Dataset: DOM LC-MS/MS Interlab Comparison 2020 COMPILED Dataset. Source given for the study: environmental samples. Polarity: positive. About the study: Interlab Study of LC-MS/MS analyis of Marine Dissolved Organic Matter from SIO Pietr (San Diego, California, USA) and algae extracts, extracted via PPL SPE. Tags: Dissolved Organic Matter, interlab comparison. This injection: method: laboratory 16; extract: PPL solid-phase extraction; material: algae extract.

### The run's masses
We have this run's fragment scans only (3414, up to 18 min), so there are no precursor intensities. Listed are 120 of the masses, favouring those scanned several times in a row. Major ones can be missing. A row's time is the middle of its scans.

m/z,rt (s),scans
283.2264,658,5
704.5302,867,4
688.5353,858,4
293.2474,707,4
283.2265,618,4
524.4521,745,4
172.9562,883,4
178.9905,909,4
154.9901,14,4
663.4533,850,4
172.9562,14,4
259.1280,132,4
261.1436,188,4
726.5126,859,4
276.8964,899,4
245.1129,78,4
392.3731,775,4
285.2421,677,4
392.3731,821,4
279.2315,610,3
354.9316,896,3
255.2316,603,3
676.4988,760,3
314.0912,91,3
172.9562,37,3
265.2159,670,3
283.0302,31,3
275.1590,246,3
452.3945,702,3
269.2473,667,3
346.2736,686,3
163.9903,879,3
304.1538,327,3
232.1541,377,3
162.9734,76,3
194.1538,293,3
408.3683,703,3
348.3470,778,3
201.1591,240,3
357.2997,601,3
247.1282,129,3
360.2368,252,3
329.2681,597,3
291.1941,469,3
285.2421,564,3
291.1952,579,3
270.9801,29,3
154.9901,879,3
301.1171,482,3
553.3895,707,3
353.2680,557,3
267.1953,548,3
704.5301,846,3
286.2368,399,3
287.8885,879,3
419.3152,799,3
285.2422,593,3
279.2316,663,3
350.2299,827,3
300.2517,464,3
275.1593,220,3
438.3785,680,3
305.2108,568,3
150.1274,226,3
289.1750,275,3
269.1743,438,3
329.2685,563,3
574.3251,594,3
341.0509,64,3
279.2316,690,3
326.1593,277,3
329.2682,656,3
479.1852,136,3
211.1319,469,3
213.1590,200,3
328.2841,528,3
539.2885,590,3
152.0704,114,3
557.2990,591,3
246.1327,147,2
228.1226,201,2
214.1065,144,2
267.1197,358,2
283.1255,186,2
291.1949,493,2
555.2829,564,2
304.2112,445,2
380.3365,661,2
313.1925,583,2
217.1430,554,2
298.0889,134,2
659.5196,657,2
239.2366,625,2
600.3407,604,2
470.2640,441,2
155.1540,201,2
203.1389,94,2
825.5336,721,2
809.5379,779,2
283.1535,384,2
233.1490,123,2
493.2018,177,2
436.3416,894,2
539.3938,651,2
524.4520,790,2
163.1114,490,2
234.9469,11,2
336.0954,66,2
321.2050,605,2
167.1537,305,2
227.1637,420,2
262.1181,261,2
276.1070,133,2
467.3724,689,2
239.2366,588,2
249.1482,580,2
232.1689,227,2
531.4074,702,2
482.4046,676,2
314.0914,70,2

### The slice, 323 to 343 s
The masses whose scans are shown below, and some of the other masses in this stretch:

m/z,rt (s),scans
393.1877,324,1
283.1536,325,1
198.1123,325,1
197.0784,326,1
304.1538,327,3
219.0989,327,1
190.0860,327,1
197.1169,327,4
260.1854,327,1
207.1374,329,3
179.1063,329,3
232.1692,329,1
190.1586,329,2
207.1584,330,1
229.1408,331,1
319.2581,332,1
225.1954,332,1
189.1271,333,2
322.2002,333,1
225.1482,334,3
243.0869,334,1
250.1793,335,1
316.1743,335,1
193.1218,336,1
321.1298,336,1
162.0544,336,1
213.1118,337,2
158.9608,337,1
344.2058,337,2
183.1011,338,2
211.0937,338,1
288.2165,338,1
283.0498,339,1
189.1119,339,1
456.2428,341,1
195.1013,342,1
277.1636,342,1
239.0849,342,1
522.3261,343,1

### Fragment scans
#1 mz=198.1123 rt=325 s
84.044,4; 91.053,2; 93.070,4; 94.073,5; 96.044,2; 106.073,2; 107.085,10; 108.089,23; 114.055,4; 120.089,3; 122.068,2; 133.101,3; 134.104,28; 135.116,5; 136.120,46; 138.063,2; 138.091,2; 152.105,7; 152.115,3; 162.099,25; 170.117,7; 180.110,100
By mass alone: 170.117 C9H16NO2+, 107.085 C8H11+.

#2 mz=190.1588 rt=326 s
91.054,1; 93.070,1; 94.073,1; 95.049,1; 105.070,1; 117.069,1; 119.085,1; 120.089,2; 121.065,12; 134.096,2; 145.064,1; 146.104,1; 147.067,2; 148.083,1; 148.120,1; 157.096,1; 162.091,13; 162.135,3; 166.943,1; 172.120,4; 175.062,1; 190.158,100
The ion is C13H20N+. Another ion of the same compound would help confirm this.

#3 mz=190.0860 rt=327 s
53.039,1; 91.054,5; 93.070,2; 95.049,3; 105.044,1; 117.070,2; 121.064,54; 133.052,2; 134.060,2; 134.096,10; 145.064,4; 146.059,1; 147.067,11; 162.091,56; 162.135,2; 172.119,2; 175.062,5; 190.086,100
The ion is C11H12NO2+.
Assigned peaks:
190.086: C11H12NO2+ precursor
162.091: C10H12NO+
147.067: C9H9NO+•
145.064: C10H9O+
134.096: C9H12N+
121.064: C8H9O+
117.070: C9H9+
95.049: C6H7O+
91.054: C7H7+

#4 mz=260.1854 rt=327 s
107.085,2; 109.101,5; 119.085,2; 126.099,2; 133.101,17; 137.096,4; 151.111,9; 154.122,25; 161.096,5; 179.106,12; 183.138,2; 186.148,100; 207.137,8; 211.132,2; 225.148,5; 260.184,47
The ion is C13H26NO4+.
Assigned peaks:
260.184: C13H26NO4+ precursor
225.148: C13H21O3+
207.137: C13H19O2+
186.148: C10H20NO2+
179.106: C11H15O2+
161.096: C11H13O+
154.122: C9H16NO+
151.111: C10H15O+
137.096: C9H13O+
133.101: C10H13+
109.101: C8H13+

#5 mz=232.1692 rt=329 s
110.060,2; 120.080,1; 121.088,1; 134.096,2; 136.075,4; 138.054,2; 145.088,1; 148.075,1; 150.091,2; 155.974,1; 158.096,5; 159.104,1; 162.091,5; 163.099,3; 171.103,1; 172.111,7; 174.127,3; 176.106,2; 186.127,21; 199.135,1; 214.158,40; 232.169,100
C15H22NO+; most likely C15H21NO as [M+H]+. No structure assigned.
Assigned peaks:
232.169: C15H22NO+ precursor
214.158: C15H20N+
186.127: C13H16N+
176.106: C11H14NO+
174.127: C12H16N+
172.111: C12H14N+
162.091: C10H12NO+
158.096: C11H12N+
150.091: C9H12NO+
136.075: C8H10NO+
134.096: C9H12N+
110.060: C6H8NO+

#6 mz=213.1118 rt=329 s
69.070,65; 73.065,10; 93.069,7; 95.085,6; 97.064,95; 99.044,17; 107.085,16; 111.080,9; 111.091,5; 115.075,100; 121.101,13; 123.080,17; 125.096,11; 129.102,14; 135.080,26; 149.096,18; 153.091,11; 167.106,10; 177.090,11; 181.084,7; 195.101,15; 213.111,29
Precursor ion composition C11H17O4+; no structure assigned.
Assigned peaks:
213.111: C11H17O4+ precursor
195.101: C11H15O3+
177.090: C11H13O2+
167.106: C10H15O2+
153.091: C9H13O2+
149.096: C10H13O+
135.080: C9H11O+
125.096: C8H13O+
123.080: C8H11O+
121.101: C9H13+
115.075: C6H11O2+
111.080: C7H11O+
107.085: C8H11+
99.044: C5H7O2+
97.064: C6H9O+
95.085: C7H11+
93.069: C7H9+
73.065: C4H9O+
69.070: C5H9+

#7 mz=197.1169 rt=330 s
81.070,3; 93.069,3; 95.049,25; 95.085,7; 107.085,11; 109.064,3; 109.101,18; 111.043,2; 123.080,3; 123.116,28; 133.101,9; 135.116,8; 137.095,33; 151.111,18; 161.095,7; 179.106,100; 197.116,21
[M+H]+ of C11H16O3; a weak lead is Loliolide, CC1(C)CC(O)CC2(C)OC(=O)C=C12 or something close to it. Class: Benzofurans.
Candidates for C11H16O3 [M+H]+, with the chance of each:
Loliolide, CC1(C)CC(O)CC2(C)OC(=O)C=C12 0.33
something else 0.67
Assigned peaks:
197.116: C11H17O3+ precursor
179.106: C11H15O2+
161.095: C11H13O+
151.111: C10H15O+
137.095: C9H13O+
135.116: C10H15+
133.101: C10H13+
123.116: C9H15+
109.101: C8H13+
107.085: C8H11+
95.085: C7H11+
95.049: C6H7O+

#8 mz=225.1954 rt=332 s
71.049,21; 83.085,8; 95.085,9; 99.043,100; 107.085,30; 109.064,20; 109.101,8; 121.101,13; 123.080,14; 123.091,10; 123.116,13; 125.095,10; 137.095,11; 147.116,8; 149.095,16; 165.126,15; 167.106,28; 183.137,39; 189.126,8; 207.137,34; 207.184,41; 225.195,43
C13H25N2O+; most likely C13H24N2O as [M+H]+. No structure assigned.

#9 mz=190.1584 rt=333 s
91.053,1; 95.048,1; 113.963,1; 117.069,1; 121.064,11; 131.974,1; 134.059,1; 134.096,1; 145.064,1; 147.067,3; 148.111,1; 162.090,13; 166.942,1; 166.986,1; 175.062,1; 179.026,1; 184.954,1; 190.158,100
Best ion formula, uncertain: C13H20N+. Another ion of the same compound would help confirm this.

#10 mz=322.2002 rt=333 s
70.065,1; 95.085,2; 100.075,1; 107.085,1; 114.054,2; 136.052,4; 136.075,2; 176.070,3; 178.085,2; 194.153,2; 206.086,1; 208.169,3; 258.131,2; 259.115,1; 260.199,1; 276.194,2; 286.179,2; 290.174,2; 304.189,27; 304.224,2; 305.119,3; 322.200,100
Best ion formula, uncertain: C18H28NO4+. Another ion of the same compound would help confirm this.
Assigned peaks:
322.200: C18H28NO4+ precursor
304.189: C18H26NO3+
290.174: C17H24NO3+
286.179: C18H24NO2+
276.194: C17H26NO2+
208.169: C13H22NO+
194.153: C12H20NO+
178.085: C10H12NO2+
176.070: C10H10NO2+
136.075: C8H10NO+
136.052: C8H8O2+•
114.054: C5H8NO2+
100.075: C5H10NO+
95.085: C7H11+

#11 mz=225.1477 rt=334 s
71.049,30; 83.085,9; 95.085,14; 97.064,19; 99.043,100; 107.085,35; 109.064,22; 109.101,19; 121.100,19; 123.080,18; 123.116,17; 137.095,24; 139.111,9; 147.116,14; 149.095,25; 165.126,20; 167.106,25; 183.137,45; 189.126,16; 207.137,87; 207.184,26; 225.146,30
The ion is C13H21O3+.
Assigned peaks:
225.146: C13H21O3+ precursor
207.137: C13H19O2+
189.126: C13H17O+
183.137: C11H19O2+
167.106: C10H15O2+
165.126: C11H17O+
149.095: C10H13O+
147.116: C11H15+
139.111: C9H15O+
137.095: C9H13O+
123.116: C9H15+
123.080: C8H11O+
121.100: C9H13+
109.101: C8H13+
109.064: C7H9O+
107.085: C8H11+
99.043: C5H7O2+
97.064: C6H9O+
95.085: C7H11+
83.085: C6H11+
71.049: C4H7O+

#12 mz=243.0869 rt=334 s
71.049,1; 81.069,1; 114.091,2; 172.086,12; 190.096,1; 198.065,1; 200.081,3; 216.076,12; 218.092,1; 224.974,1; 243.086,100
Putatively lumichrome (C12H10N4O2, [M+H]+): Cc1cc2nc3nc(O)nc(O)c3nc2cc1C. Compound class: Organoheterocyclic compounds / Pteridines and derivatives.
Assigned peaks:
243.086: C12H11N4O2+ precursor
216.076: C11H10N3O2+
200.081: C11H10N3O+
198.065: C11H8N3O+
172.086: C10H10N3+

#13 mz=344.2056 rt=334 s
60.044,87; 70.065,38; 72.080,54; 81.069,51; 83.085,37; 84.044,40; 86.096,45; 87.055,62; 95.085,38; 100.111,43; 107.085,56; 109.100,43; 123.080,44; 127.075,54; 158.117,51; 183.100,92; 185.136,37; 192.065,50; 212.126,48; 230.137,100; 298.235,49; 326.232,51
Best ion formula, uncertain: C17H30NO6+. This scan alone may not settle the call.
Assigned peaks:
230.137: C11H20NO4+
183.100: C10H15O3+
158.117: C8H16NO2+
127.075: C7H11O2+
123.080: C8H11O+
109.100: C8H13+
107.085: C8H11+
100.111: C6H14N+
95.085: C7H11+
86.096: C5H12N+
84.044: C4H6NO+
83.085: C6H11+
81.069: C6H9+
72.080: C4H10N+
70.065: C4H8N+
60.044: C2H6NO+

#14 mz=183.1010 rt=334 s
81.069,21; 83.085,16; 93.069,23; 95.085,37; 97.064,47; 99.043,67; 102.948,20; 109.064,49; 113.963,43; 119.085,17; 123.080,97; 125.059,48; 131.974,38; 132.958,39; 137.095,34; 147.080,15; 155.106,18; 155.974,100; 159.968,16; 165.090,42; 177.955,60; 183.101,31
The ion is C10H15O3+.
Assigned peaks:
183.101: C10H15O3+ precursor
165.090: C10H13O2+
155.106: C9H15O2+
147.080: C10H11O+
137.095: C9H13O+
125.059: C7H9O2+
123.080: C8H11O+
119.085: C9H11+
109.064: C7H9O+
99.043: C5H7O2+
97.064: C6H9O+
95.085: C7H11+
93.069: C7H9+
83.085: C6H11+
81.069: C6H9+

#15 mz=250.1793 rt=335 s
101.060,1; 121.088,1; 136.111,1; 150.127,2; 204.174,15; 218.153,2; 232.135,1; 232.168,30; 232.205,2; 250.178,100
C15H24NO2+; most likely C15H23NO2 as [M+H]+. No structure assigned.
Assigned peaks:
250.178: C15H24NO2+ precursor
232.168: C15H22NO+
218.153: C14H20NO+
204.174: C14H22N+
150.127: C10H16N+
136.111: C9H14N+

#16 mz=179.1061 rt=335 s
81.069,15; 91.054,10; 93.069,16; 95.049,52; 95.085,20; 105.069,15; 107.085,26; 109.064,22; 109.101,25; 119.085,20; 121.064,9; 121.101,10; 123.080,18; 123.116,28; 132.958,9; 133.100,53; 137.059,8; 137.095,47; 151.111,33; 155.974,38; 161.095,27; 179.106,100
The ion is C11H15O2+.
Assigned peaks:
179.106: C11H15O2+ precursor
161.095: C11H13O+
151.111: C10H15O+
137.095: C9H13O+
137.059: C8H9O2+
133.100: C10H13+
123.116: C9H15+
123.080: C8H11O+
121.101: C9H13+
121.064: C8H9O+
119.085: C9H11+
109.101: C8H13+
109.064: C7H9O+
107.085: C8H11+
105.069: C8H9+
95.085: C7H11+
95.049: C6H7O+
93.069: C7H9+
91.054: C7H7+
81.069: C6H9+

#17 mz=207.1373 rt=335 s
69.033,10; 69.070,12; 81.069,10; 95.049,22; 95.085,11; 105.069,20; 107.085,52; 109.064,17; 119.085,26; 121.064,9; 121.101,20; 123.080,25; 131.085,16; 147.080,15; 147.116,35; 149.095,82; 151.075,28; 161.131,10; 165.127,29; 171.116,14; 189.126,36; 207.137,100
The ion is C13H19O2+.
Assigned peaks:
207.137: C13H19O2+ precursor
189.126: C13H17O+
171.116: C13H15+
165.127: C11H17O+
161.131: C12H17+
151.075: C9H11O2+
149.095: C10H13O+
147.116: C11H15+
147.080: C10H11O+
131.085: C10H11+
123.080: C8H11O+
121.101: C9H13+
121.064: C8H9O+
119.085: C9H11+
109.064: C7H9O+
107.085: C8H11+
105.069: C8H9+
95.085: C7H11+
95.049: C6H7O+
81.069: C6H9+
69.070: C5H9+
69.033: C4H5O+

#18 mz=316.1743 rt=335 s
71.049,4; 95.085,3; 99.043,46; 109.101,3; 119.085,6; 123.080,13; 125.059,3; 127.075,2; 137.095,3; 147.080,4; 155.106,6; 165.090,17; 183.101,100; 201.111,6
C15H26NO6+; most likely C15H22O6 as [M+NH4]+. No structure assigned.
Assigned peaks:
201.111: C10H17O4+
183.101: C10H15O3+
165.090: C10H13O2+
155.106: C9H15O2+
147.080: C10H11O+
123.080: C8H11O+
119.085: C9H11+
99.043: C5H7O2+

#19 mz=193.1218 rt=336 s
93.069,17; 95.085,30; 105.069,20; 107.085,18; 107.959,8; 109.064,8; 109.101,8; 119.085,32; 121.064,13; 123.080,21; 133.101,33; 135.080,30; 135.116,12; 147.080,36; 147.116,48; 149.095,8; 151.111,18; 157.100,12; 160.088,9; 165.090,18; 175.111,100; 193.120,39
The ion is C12H17O2+.
Assigned peaks:
193.120: C12H17O2+ precursor
175.111: C12H15O+
165.090: C10H13O2+
157.100: C12H13+
151.111: C10H15O+
149.095: C10H13O+
147.116: C11H15+
147.080: C10H11O+
135.116: C10H15+
135.080: C9H11O+
133.101: C10H13+
123.080: C8H11O+
121.064: C8H9O+
119.085: C9H11+
109.101: C8H13+
109.064: C7H9O+
107.085: C8H11+
105.069: C8H9+
95.085: C7H11+
93.069: C7H9+

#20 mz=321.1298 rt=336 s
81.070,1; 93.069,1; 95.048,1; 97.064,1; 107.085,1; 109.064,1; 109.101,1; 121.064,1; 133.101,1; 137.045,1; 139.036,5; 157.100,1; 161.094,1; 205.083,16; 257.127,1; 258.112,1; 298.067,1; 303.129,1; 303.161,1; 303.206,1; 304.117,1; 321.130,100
Elutes with scan 18, and together they fit one molecule, C15H22O6, as [M+NH4]+ there and [M+Na]+ here. So this ion is probably C15H22NaO6+.
Assigned peaks:
321.130: C15H22NaO6+ precursor
205.083: C10H14NaO3+
161.094: C9H14NaO+
139.036: C5H8NaO3+
137.045: C4H9O5+
109.101: C8H13+
109.064: C7H9O+
95.048: C6H7O+
81.070: C6H9+

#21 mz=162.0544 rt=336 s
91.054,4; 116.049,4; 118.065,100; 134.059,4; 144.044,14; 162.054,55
Putatively Indole-3-carboxylic acid (C9H7NO2, [M+H]+): O=C(O)c1c[nH]c2ccccc12. (Organoheterocyclic compounds / Indoles and derivatives).
Assigned peaks:
162.054: C9H8NO2+ precursor
144.044: C9H6NO+
134.059: C8H8NO+
118.065: C8H8N+
116.049: C8H6N+
91.054: C7H7+

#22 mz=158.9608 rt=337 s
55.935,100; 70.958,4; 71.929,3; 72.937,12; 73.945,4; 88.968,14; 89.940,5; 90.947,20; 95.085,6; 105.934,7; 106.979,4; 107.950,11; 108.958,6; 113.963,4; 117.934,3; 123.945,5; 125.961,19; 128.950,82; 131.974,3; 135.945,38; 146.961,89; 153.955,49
Likely inorganic or metal-containing ion.

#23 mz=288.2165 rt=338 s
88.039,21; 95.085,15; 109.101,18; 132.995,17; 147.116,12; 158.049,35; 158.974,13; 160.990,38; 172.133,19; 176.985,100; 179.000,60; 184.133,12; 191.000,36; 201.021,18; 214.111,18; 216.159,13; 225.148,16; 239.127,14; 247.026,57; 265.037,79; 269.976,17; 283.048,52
Best ion formula, uncertain: C15H30NO4+. Much of the strong signal is not assigned to this ion.

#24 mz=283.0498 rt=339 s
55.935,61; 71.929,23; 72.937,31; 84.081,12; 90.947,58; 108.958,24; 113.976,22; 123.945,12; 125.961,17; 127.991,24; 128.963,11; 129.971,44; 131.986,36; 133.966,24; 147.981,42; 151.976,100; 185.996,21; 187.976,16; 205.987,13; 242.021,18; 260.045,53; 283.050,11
Likely inorganic or metal-containing ion.

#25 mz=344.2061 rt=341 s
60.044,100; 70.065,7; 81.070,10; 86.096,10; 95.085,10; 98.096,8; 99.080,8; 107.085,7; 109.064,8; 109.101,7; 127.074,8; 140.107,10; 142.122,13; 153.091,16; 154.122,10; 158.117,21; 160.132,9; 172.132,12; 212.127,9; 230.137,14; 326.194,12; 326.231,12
C17H30NO6+; most likely C17H29NO6 as [M+H]+. No structure assigned.
Assigned peaks:
230.137: C11H20NO4+
212.127: C11H18NO3+
160.132: C8H18NO2+
158.117: C8H16NO2+
154.122: C9H16NO+
153.091: C9H13O2+
142.122: C8H16NO+
140.107: C8H14NO+
127.074: C7H11O2+
109.101: C8H13+
109.064: C7H9O+
107.085: C8H11+
99.080: C6H11O+
98.096: C6H12N+
95.085: C7H11+
86.096: C5H12N+
81.070: C6H9+
70.065: C4H8N+
60.044: C2H6NO+

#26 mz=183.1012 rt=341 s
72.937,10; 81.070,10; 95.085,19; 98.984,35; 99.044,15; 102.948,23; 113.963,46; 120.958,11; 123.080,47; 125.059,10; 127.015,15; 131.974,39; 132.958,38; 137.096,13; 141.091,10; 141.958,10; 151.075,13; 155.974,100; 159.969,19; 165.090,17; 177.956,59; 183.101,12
C10H15O3+; most likely C10H14O3 as [M+H]+. No structure assigned. Much of the strong signal is not assigned to this ion.

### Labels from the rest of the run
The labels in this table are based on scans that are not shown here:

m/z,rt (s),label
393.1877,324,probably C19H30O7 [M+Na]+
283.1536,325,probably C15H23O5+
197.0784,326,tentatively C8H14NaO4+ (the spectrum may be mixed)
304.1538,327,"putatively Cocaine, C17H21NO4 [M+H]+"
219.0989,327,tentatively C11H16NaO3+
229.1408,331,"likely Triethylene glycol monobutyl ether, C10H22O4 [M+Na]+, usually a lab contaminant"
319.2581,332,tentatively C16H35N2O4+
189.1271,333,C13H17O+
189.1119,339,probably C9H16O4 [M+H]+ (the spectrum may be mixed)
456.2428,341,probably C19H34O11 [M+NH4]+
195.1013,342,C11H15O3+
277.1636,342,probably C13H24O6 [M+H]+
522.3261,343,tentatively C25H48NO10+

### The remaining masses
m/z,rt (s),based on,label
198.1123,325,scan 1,not assigned
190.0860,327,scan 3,C11H12NO2+
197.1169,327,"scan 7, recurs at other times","tentatively Loliolide or an isomer, C11H16O3 [M+H]+ (perhaps background, or a peak's tail)"
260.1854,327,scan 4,C13H26NO4+
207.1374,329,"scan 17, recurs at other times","C13H19O2+ (perhaps background, or a peak's tail)"
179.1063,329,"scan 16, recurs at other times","C11H15O2+ (perhaps background, or a peak's tail)"
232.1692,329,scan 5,probably C15H21NO [M+H]+
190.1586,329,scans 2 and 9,probably C13H20N+
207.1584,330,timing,"probably [M+H]+ of the molecule that gives 229.1408 (likely Triethylene glycol monobutyl ether), usually a lab contaminant"
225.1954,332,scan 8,probably C13H24N2O [M+H]+
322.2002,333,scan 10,tentatively C18H28NO4+
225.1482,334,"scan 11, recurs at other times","C13H21O3+ (perhaps background, or a peak's tail)"
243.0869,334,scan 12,"putatively lumichrome, C12H10N4O2 [M+H]+"
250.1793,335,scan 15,probably C15H23NO2 [M+H]+
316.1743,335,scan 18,probably C15H22O6 [M+NH4]+
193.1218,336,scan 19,C12H17O2+
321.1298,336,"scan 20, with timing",probably [M+Na]+ of the molecule that gives 316.1743 (C15H22O6)
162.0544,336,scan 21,"putatively Indole-3-carboxylic acid, C9H7NO2 [M+H]+"
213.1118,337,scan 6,C11H17O4+
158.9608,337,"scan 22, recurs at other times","probably an inorganic or metal-containing ion (perhaps background, or a peak's tail)"
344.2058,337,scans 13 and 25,probably C17H29NO6 [M+H]+
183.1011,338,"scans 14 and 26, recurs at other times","probably C10H14O3 [M+H]+ (the spectrum may be mixed) (perhaps background, or a peak's tail)"
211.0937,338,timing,probably [M+Na]+ of the molecule that gives 189.1119 (C9H16O4)
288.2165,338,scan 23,tentatively C15H30NO4+ (the spectrum may be mixed)
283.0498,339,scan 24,probably an inorganic or metal-containing ion
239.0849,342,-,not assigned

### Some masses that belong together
- At 331 s, 2 masses probably come from one molecule, likely Triethylene glycol monobutyl ether (C10H22O4), usually a lab contaminant: 229.1408 [M+Na]+ and 207.1584 [M+H]+.
- At 335 s, 2 masses probably come from one molecule, C15H22O6: 316.1743 [M+NH4]+ and 321.1298 [M+Na]+.
- At 339 s, 2 masses probably come from one molecule, C9H16O4: 189.1119 [M+H]+ and 211.0937 [M+Na]+.